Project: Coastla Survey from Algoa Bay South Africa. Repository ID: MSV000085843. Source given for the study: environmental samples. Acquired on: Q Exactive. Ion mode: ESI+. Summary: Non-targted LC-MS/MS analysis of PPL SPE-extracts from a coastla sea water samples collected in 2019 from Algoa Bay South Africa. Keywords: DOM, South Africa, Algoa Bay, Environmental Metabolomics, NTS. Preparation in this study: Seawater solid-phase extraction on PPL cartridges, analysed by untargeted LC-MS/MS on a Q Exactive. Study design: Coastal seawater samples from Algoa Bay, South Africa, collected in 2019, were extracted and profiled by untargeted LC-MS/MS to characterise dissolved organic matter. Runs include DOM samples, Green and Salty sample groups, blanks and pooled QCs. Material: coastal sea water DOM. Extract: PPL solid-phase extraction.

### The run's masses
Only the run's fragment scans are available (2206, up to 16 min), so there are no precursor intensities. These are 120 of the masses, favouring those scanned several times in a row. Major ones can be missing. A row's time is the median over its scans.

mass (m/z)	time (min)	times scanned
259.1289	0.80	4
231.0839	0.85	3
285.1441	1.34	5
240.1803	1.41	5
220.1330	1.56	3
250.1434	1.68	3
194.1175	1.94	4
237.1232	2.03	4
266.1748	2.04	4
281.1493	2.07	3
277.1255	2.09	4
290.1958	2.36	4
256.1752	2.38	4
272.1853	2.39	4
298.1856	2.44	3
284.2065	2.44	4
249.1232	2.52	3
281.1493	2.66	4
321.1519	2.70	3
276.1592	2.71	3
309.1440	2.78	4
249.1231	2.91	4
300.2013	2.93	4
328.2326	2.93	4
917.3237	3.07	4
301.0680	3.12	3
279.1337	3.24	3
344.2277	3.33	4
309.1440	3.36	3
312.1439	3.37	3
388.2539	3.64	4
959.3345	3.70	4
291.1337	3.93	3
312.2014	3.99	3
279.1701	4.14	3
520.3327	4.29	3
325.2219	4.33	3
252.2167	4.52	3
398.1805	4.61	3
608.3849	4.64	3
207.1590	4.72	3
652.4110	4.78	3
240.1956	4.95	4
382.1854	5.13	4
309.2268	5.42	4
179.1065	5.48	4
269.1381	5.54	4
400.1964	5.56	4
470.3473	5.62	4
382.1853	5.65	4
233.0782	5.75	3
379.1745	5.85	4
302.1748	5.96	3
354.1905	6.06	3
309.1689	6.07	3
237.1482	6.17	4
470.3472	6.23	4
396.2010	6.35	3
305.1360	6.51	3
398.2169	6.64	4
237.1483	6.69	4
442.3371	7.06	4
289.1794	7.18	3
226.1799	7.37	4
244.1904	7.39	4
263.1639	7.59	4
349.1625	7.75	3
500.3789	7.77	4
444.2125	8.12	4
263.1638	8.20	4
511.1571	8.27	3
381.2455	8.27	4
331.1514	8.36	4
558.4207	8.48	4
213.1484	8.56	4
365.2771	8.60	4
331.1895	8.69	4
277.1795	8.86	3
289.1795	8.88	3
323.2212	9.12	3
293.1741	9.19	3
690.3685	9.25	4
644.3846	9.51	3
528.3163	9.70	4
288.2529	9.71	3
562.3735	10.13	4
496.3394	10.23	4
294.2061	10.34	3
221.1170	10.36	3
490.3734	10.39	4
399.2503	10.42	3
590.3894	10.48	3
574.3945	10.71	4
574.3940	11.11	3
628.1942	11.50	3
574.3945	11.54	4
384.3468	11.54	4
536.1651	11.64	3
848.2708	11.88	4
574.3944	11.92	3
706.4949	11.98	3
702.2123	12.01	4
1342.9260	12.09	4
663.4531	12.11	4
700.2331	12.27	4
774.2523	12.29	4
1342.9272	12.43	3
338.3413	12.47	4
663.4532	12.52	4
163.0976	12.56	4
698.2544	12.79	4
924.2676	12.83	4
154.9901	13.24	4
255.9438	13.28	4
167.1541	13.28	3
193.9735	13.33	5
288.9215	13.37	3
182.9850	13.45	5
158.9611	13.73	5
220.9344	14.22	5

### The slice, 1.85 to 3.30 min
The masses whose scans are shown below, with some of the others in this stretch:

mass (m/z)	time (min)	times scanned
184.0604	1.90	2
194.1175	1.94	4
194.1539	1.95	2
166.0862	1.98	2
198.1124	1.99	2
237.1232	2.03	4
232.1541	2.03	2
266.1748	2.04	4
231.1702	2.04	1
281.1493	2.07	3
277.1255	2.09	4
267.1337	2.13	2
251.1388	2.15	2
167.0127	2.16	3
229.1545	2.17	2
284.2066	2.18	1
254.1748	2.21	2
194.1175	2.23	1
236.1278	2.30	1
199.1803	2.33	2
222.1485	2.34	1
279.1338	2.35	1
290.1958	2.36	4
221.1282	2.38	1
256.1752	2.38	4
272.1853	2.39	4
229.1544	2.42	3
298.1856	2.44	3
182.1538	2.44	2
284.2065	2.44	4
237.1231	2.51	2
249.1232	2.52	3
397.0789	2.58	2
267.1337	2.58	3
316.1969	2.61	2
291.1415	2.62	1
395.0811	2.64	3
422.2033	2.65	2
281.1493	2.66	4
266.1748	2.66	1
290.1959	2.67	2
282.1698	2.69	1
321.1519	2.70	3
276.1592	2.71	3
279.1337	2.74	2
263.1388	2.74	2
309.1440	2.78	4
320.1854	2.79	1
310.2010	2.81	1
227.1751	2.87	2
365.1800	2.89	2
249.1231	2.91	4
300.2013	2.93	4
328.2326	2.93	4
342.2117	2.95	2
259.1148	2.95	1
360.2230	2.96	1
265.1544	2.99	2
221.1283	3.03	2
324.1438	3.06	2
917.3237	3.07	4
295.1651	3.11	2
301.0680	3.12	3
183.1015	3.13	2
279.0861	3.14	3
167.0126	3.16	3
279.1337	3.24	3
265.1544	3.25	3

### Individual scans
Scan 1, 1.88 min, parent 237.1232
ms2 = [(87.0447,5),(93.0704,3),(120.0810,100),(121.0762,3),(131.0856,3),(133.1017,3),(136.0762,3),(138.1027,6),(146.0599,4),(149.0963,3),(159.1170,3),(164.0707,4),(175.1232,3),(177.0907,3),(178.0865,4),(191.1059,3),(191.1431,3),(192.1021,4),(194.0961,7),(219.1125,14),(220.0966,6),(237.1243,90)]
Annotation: Ion C12H17N2O3+, likely [M+H]+ of C12H16N2O3; structure open.
Peaks: 87.0447: C4H7O2+ | 120.0810: C8H10N+ | 146.0599: C9H8NO+ | 164.0707: C9H10NO2+ | 219.1125: C12H15N2O2+ | 220.0966: C12H14NO3+ | 237.1243: C12H17N2O3+ (precursor)

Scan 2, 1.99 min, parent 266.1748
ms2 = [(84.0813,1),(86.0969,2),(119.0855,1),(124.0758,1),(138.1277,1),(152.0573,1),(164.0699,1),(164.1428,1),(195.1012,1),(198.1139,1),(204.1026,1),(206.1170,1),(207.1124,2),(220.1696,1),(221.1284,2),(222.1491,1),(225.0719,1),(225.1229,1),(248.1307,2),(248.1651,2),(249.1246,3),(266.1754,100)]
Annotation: The ion is C15H24NO3+.
Peaks: 84.0813: C5H10N+ | 86.0969: C5H12N+ | 119.0855: C9H11+ | 124.0758: C7H10NO+ | 138.1277: C9H16N+ | 164.1428: C11H18N+ | 195.1012: C11H15O3+ | 198.1139: C10H16NO3+ | 204.1026: C12H14NO2+ | 220.1696: C14H22NO+ | 222.1491: C13H20NO2+ | 248.1651: C15H22NO2+ | 266.1754: C15H24NO3+ (precursor)

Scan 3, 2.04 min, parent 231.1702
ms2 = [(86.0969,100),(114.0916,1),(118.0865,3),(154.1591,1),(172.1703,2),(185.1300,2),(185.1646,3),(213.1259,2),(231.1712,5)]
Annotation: Tentatively H-Ile-Val-OH, CCC(C)C(N)C(=O)NC(C(=O)O)C(C)C or a related isomer (C11H22N2O3, [M+H]+). Likely class: Carboxylic acids and derivatives.
Peaks: 86.0969: C5H12N+ | 231.1712: C11H23N2O3+ (precursor)

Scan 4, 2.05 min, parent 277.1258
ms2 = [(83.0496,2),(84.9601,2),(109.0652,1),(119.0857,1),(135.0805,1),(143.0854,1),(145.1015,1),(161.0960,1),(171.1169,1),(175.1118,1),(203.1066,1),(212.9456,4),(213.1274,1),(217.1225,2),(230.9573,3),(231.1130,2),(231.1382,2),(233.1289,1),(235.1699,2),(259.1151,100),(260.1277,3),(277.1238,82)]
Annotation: Formula candidates: C16H21O2S+ 0.73. Losses from the precursor: H2O to 259.1151.

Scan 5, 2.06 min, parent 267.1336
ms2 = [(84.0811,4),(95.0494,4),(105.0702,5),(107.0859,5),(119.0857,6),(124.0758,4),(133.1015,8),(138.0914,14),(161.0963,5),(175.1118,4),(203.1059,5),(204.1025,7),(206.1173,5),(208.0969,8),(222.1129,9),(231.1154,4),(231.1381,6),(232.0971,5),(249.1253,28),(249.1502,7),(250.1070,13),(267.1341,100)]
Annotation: Ion C13H19N2O4+, likely [M+H]+ of C13H18N2O4; structure open.
Peaks: 84.0811: C5H10N+ | 95.0494: C6H7O+ | 105.0702: C8H9+ | 107.0859: C8H11+ | 119.0857: C9H11+ | 124.0758: C7H10NO+ | 133.1015: C10H13+ | 138.0914: C8H12NO+ | 161.0963: C11H13O+ | 175.1118: C12H15O+ | 204.1025: C12H14NO2+ | 206.1173: C12H16NO2+ | 208.0969: C11H14NO3+ | 222.1129: C12H16NO3+ | 232.0971: C13H14NO3+ | 267.1341: C13H19N2O4+ (precursor)

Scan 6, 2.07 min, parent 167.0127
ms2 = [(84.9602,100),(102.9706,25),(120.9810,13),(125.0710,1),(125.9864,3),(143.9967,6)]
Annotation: Likely inorganic or metal-containing ion.

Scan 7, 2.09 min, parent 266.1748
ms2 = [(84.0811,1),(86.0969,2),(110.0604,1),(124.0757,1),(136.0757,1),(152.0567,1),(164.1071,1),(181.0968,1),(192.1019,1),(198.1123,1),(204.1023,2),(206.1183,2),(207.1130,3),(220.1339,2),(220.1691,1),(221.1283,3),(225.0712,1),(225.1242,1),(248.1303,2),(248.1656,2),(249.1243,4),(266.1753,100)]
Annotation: Ion C15H24NO3+, likely [M+H]+ of C15H23NO3; structure open.
Possible structures for C15H23NO3 [M+H]+ (probability): 10% Etilefrine pivalate, CCNCC(O)c1cccc(OC(=O)C(C)(C)C)c1 | 90% none of these
Peaks: 84.0811: C5H10N+ | 86.0969: C5H12N+ | 110.0604: C6H8NO+ | 124.0757: C7H10NO+ | 136.0757: C8H10NO+ | 164.1071: C10H14NO+ | 192.1019: C11H14NO2+ | 198.1123: C10H16NO3+ | 204.1023: C12H14NO2+ | 206.1183: C12H16NO2+ | 220.1339: C13H18NO2+ | 248.1656: C15H22NO2+ | 266.1753: C15H24NO3+ (precursor)

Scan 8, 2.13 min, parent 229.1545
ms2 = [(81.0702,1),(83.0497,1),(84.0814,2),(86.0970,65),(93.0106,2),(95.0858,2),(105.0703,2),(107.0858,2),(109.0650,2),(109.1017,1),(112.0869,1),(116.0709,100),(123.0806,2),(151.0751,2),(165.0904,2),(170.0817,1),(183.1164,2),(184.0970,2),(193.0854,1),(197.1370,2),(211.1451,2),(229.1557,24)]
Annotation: Tentatively H-Ile-Pro-OH, CCC(C)C(N)C(=O)N1CCCC1C(=O)O or a related isomer (C11H20N2O3, [M+H]+). Likely class: Carboxylic acids and derivatives.
Possible structures for C11H20N2O3 [M+H]+ (probability): 18% H-Ile-Pro-OH, CCC(C)C(N)C(=O)N1CCCC1C(=O)O | 14% Leucylproline, CC(C)CC(N)C(=O)N1CCCC1C(=O)O | 68% none of these
Peaks: 86.0970: C5H12N+ | 116.0709: C5H10NO2+ | 229.1557: C11H21N2O3+ (precursor)

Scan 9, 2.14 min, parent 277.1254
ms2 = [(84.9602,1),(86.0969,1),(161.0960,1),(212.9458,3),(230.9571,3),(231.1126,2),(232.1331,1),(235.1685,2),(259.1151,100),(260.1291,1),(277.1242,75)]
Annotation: Formula candidates: C16H21O2S+ 0.86. If right, neutral C16H20O2S, [M+H]+. Losses from the precursor: H2O to 259.1151.

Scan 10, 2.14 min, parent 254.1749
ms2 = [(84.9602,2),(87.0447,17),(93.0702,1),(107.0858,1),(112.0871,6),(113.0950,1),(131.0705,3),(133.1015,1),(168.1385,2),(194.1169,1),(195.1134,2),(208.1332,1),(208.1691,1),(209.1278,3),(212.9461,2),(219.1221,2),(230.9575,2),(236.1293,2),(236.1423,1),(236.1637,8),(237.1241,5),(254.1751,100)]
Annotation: The ion is C14H24NO3+.

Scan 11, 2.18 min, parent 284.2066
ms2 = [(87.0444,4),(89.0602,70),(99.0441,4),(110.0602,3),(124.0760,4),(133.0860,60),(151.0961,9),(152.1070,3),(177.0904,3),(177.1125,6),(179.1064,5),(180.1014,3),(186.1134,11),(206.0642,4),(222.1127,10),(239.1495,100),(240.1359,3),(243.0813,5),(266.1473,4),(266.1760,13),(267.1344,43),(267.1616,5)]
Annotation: Ion C12H30NO6+, likely [M+NH4]+ of C12H26O6; structure open.
Possible structures for C12H26O6 [M+NH4]+ (probability): 41% 3,6,9,12,15-Pentaoxaheptadecan-1-ol, CCOCCOCCOCCOCCOCCO | 59% none of these
Peaks: 89.0602: C4H9O2+ | 99.0441: C5H7O2+ | 133.0860: C6H13O3+ | 151.0961: C6H15O4+ | 186.1134: C9H16NO3+ | 239.1495: C10H23O6+

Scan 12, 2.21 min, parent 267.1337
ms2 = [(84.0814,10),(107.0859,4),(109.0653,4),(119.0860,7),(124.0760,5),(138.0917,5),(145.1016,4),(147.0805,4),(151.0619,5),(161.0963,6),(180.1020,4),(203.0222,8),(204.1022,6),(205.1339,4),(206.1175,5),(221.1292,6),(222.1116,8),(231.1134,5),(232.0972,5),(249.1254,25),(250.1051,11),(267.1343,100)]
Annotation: Tentative composition C13H19N2O4+.
Possible structures for C13H18N2O4 [M+H]+ (probability): 8% COc1cc(OC)nc(C2CCCCC2C(=O)O)n1 | 5% CC12C(=O)N(CCCC(N)=O)C(=O)C1C1CCC2O1 | 87% none of these
Peaks: 84.0814: C5H10N+ | 107.0859: C8H11+ | 109.0653: C7H9O+ | 119.0860: C9H11+ | 124.0760: C7H10NO+ | 138.0917: C8H12NO+ | 145.1016: C11H13+ | 147.0805: C10H11O+ | 161.0963: C11H13O+ | 180.1020: C10H14NO2+ | 204.1022: C12H14NO2+ | 205.1339: C12H17N2O+ | 206.1175: C12H16NO2+ | 221.1292: C12H17N2O2+ | 231.1134: C13H15N2O2+ | 232.0972: C13H14NO3+ | 267.1343: C13H19N2O4+ (precursor)

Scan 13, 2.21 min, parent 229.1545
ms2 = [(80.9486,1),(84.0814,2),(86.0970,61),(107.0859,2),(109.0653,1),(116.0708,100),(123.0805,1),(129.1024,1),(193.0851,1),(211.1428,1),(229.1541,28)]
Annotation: Tentatively H-Ile-Pro-OH, CCC(C)C(N)C(=O)N1CCCC1C(=O)O or a related isomer (C11H20N2O3, [M+H]+).
Possible structures for C11H20N2O3 [M+H]+ (probability): 18% H-Ile-Pro-OH, CCC(C)C(N)C(=O)N1CCCC1C(=O)O | 14% Leucylproline, CC(C)CC(N)C(=O)N1CCCC1C(=O)O | 68% none of these
Peaks: 86.0970: C5H12N+ | 116.0708: C5H10NO2+ | 229.1541: C11H21N2O3+ (precursor)

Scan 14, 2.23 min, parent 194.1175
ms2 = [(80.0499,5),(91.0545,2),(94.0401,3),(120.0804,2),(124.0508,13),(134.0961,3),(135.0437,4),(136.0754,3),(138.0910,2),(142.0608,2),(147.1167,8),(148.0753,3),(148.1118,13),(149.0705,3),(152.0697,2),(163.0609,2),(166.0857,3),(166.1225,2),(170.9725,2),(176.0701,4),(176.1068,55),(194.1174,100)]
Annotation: Ion C11H16NO2+, likely [M+H]+ of C11H15NO2; structure open.
Peaks: 80.0499: C5H6N+ | 120.0804: C8H10N+ | 134.0961: C9H12N+ | 135.0437: C8H7O2+ | 136.0754: C8H10NO+ | 148.0753: C9H10NO+ | 148.1118: C10H14N+ | 166.0857: C9H12NO2+ | 176.1068: C11H14NO+ | 194.1174: C11H16NO2+ (precursor)

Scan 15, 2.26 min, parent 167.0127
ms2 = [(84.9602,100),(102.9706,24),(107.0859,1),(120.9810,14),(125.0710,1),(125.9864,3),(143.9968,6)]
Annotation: Likely inorganic or metal-containing ion.

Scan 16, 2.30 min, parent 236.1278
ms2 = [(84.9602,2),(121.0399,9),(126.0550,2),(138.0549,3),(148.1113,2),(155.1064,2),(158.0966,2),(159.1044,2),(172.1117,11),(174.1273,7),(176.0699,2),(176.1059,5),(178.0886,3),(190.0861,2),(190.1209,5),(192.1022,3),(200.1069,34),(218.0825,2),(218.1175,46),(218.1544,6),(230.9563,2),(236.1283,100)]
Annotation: Ion C13H18NO3+, likely [M+H]+ of C13H17NO3; structure open.
Possible structures for C13H17NO3 [M+H]+ (probability): 8% Virosine B, O=C1C=C2CC3C(O)CC2(O1)C1CCCCN31 | 4% O=C1C=C2CC(O)C3CC2(O1)C1CCCCN31 | 88% none of these
Peaks: 126.0550: C6H8NO2+ | 138.0549: C7H8NO2+ | 155.1064: C9H15O2+ | 172.1117: C12H14N+ | 174.1273: C12H16N+ | 190.0861: C11H12NO2+ | 192.1022: C11H14NO2+ | 200.1069: C13H14NO+ | 218.1175: C13H16NO2+ | 236.1283: C13H18NO3+ (precursor)

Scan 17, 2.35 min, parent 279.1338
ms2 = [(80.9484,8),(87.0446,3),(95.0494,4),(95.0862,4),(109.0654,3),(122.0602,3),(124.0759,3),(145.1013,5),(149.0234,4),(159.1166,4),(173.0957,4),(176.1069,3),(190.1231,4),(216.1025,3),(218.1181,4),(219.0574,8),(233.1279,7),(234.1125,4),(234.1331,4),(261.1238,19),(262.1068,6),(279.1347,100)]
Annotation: Tentative composition C14H19N2O4+.
Possible structures for C14H18N2O4 [M+H]+ (probability): 18% C=CCC1(C(C)C#CC(C)O)C(=O)NC(=O)N(C)C1=O | 82% none of these
Peaks: 87.0446: C4H7O2+ | 95.0494: C6H7O+ | 95.0862: C7H11+ | 109.0654: C7H9O+ | 122.0602: C7H8NO+ | 124.0759: C7H10NO+ | 145.1013: C11H13+ | 149.0234: C8H5O3+ | 159.1166: C12H15+ | 173.0957: C12H13O+ | 176.1069: C11H14NO+ | 190.1231: C12H16NO+ | 216.1025: C13H14NO2+ | 218.1181: C13H16NO2+ | 234.1125: C13H16NO3+ | 261.1238: C14H17N2O3+ | 279.1347: C14H19N2O4+ (precursor)

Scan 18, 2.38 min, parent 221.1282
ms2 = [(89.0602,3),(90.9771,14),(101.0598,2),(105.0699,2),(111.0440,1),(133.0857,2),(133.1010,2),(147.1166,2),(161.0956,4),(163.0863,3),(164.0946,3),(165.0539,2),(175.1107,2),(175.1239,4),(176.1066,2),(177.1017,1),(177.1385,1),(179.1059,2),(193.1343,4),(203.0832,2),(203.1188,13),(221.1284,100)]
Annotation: Tentative composition C12H17N2O2+.
Peaks: 101.0598: C5H9O2+ | 105.0699: C8H9+ | 111.0440: C6H7O2+ | 133.1010: C10H13+ | 147.1166: C11H15+ | 161.0956: C11H13O+ | 163.0863: C9H11N2O+ | 164.0946: C9H12N2O+• | 175.1239: C11H15N2+ | 176.1066: C11H14NO+ | 177.1017: C10H13N2O+ | 177.1385: C11H17N2+ | 193.1343: C11H17N2O+ | 203.1188: C12H15N2O+ | 221.1284: C12H17N2O2+ (precursor)

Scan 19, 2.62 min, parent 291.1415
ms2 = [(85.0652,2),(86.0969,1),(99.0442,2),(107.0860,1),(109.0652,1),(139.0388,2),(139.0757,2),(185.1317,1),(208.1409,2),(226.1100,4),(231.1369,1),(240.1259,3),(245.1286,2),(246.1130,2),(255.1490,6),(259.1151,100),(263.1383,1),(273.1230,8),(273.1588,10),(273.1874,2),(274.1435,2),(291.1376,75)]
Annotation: Likely calcium adduct ion: CaC11H27N2O2S+.

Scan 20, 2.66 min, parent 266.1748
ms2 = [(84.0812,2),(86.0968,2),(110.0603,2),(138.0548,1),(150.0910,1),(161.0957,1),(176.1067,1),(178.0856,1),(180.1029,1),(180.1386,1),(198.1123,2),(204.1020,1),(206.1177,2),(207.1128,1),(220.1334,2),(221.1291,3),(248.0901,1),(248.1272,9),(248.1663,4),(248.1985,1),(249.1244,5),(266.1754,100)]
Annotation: Tentative composition C15H24NO3+.

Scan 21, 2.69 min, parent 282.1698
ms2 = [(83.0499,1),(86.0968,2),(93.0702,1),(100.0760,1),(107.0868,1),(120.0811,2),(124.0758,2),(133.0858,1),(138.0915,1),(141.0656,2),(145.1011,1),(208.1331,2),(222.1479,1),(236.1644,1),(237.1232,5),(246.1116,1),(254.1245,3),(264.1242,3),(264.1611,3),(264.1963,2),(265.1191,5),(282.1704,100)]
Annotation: The ion is C15H24NO4+.
Possible structures for C15H23NO4 [M+H]+ (probability): 10% 11-azaartemisinin, CC1CCC2C(C)C(O)=NC3OC4(C)CCC1C32OO4 | 3% Cycloheximide, CC1CC(C)C(=O)C(C(O)CC2CC(=O)NC(=O)C2)C1 | 87% none of these
Peaks: 83.0499: C5H7O+ | 86.0968: C5H12N+ | 93.0702: C7H9+ | 100.0760: C5H10NO+ | 107.0868: C8H11+ | 120.0811: C8H10N+ | 124.0758: C7H10NO+ | 138.0915: C8H12NO+ | 145.1011: C11H13+ | 208.1331: C12H18NO2+ | 236.1644: C14H22NO2+ | 282.1704: C15H24NO4+ (precursor)

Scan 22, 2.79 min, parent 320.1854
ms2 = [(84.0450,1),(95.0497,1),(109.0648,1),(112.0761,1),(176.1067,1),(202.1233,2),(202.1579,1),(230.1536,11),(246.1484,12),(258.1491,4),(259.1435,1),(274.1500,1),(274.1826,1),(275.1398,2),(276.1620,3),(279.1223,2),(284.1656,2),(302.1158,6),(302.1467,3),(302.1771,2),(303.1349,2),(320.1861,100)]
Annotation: The ion is C18H26NO4+.

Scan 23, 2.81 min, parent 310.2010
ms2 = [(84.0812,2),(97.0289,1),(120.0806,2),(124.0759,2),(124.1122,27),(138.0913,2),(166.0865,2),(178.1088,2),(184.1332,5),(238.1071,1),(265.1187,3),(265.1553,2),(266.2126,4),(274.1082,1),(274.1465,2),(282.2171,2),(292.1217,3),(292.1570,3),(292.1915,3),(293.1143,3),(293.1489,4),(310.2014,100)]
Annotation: Tentative composition C17H28NO4+.
Peaks: 84.0812: C5H10N+ | 97.0289: C5H5O2+ | 120.0806: C8H10N+ | 124.0759: C7H10NO+ | 124.1122: C8H14N+ | 138.0913: C8H12NO+ | 166.0865: C9H12NO2+ | 178.1088: C7H16NO4+ | 184.1332: C10H18NO2+ | 238.1071: C12H16NO4+ | 266.2126: C16H28NO2+ | 292.1915: C17H26NO3+ | 310.2014: C17H28NO4+ (precursor)

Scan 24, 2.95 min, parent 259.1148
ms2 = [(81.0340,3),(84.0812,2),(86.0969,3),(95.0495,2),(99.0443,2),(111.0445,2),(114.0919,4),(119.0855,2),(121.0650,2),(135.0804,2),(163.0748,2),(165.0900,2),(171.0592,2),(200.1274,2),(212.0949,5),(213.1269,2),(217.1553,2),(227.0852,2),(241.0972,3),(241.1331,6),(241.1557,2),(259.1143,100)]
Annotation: By mass alone: 135.0804 C9H11O+, 121.0650 C8H9O+, 119.0855 C9H11+, 95.0495 C6H7O+, 81.0340 C5H5O+.

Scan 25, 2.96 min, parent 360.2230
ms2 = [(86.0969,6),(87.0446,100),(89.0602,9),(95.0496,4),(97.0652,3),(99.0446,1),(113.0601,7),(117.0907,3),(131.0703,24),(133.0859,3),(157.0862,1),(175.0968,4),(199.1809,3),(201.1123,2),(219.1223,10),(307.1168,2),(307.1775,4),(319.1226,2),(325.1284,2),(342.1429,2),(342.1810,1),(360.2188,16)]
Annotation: Tentative composition C14H34NO9+. This ion alone may not settle the call.
Peaks: 86.0969: C5H12N+ | 87.0446: C4H7O2+ | 89.0602: C4H9O2+ | 113.0601: C6H9O2+ | 131.0703: C6H11O3+ | 175.0968: C8H15O4+

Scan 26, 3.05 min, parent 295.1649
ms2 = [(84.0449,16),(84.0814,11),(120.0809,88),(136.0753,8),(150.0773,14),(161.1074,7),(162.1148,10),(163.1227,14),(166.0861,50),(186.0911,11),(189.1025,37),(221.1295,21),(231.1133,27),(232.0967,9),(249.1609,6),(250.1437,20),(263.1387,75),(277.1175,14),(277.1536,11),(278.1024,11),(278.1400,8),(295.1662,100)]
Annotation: Ion C15H23N2O4+, likely [M+H]+ of C15H22N2O4; structure open.
Peaks: 84.0449: C4H6NO+ | 84.0814: C5H10N+ | 120.0809: C8H10N+ | 136.0753: C8H10NO+ | 150.0773: C5H12NO4+ | 161.1074: C10H13N2+ | 162.1148: C10H14N2+• | 163.1227: C10H15N2+ | 166.0861: C9H12NO2+ | 186.0911: C12H12NO+ | 189.1025: C11H13N2O+ | 221.1295: C12H17N2O2+ | 231.1133: C13H15N2O2+ | 232.0967: C13H14NO3+ | 249.1609: C14H21N2O2+ | 250.1437: C14H20NO3+ | 278.1400: C15H20NO4+ | 295.1662: C15H23N2O4+ (precursor)

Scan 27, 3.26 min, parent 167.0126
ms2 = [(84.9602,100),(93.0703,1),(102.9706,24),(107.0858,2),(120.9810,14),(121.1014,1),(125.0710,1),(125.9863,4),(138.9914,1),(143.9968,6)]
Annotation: Likely inorganic or metal-containing ion.

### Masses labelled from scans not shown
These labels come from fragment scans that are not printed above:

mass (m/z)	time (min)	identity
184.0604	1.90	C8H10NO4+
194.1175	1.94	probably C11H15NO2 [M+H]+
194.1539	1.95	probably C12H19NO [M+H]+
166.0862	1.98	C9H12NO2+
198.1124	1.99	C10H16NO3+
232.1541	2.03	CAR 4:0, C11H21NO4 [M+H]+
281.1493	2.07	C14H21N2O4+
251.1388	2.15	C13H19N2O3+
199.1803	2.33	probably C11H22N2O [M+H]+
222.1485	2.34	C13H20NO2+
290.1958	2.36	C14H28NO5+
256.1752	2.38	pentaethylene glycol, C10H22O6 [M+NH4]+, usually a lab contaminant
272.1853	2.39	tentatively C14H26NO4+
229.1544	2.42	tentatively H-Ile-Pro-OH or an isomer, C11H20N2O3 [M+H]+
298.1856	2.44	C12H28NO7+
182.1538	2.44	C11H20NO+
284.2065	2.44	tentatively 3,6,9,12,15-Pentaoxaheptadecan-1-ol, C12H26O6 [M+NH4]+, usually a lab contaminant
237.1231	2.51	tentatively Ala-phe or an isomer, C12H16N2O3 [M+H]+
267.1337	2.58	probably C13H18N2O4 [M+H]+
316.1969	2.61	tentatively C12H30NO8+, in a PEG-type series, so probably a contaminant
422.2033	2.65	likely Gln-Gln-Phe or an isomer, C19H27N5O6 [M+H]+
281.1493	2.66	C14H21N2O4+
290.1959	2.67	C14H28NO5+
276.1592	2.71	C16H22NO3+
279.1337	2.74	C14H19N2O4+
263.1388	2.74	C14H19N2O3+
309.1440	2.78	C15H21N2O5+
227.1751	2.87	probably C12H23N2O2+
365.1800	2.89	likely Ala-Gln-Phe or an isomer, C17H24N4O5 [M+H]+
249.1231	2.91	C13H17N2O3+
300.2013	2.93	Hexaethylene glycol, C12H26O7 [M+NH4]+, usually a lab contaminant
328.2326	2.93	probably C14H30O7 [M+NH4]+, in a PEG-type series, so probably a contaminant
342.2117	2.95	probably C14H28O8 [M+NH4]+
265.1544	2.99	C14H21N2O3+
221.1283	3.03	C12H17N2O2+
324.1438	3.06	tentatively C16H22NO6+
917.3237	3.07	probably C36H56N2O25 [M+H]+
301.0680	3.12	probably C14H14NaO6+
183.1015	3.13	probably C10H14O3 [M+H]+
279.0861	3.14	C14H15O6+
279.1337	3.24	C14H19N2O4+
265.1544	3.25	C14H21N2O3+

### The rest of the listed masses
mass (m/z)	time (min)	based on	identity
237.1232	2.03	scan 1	probably C12H16N2O3 [M+H]+
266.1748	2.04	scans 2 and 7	probably C15H23NO3 [M+H]+
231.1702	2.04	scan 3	tentatively H-Ile-Val-OH or an isomer, C11H22N2O3 [M+H]+
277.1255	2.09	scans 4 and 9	no label
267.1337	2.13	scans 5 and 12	probably C13H18N2O4 [M+H]+
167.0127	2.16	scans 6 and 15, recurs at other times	probably an inorganic or metal-containing ion (perhaps background, or a peak's tail)
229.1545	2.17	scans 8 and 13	tentatively H-Ile-Pro-OH or an isomer, C11H20N2O3 [M+H]+
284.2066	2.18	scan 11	probably C12H26O6 [M+NH4]+, in a PEG-type series, so probably a contaminant
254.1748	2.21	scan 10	probably C14H24NO3+
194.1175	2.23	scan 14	probably C11H15NO2 [M+H]+
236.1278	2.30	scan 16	probably C13H17NO3 [M+H]+
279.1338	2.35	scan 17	tentatively C14H19N2O4+
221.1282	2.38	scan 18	tentatively C12H17N2O2+
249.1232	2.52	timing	probably [M+H-H2O]+ of the molecule that gives 267.1337 (C13H18N2O4)
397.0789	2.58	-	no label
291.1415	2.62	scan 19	probably a calcium adduct ion
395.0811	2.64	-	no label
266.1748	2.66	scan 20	tentatively C15H24NO3+
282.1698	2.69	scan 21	C15H24NO4+
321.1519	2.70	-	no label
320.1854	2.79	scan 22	probably C18H26NO4+
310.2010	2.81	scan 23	tentatively C17H28NO4+
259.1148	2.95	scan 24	no label
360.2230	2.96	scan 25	tentatively C14H34NO9+, in a PEG-type series, so probably a contaminant
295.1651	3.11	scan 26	probably C15H22N2O4 [M+H]+
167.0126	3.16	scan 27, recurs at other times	probably an inorganic or metal-containing ion (perhaps background, or a peak's tail)

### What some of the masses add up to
- At 2.58 min, 2 masses probably come from one molecule, C13H18N2O4: 267.1337 [M+H]+ and 249.1232 [M+H-H2O]+.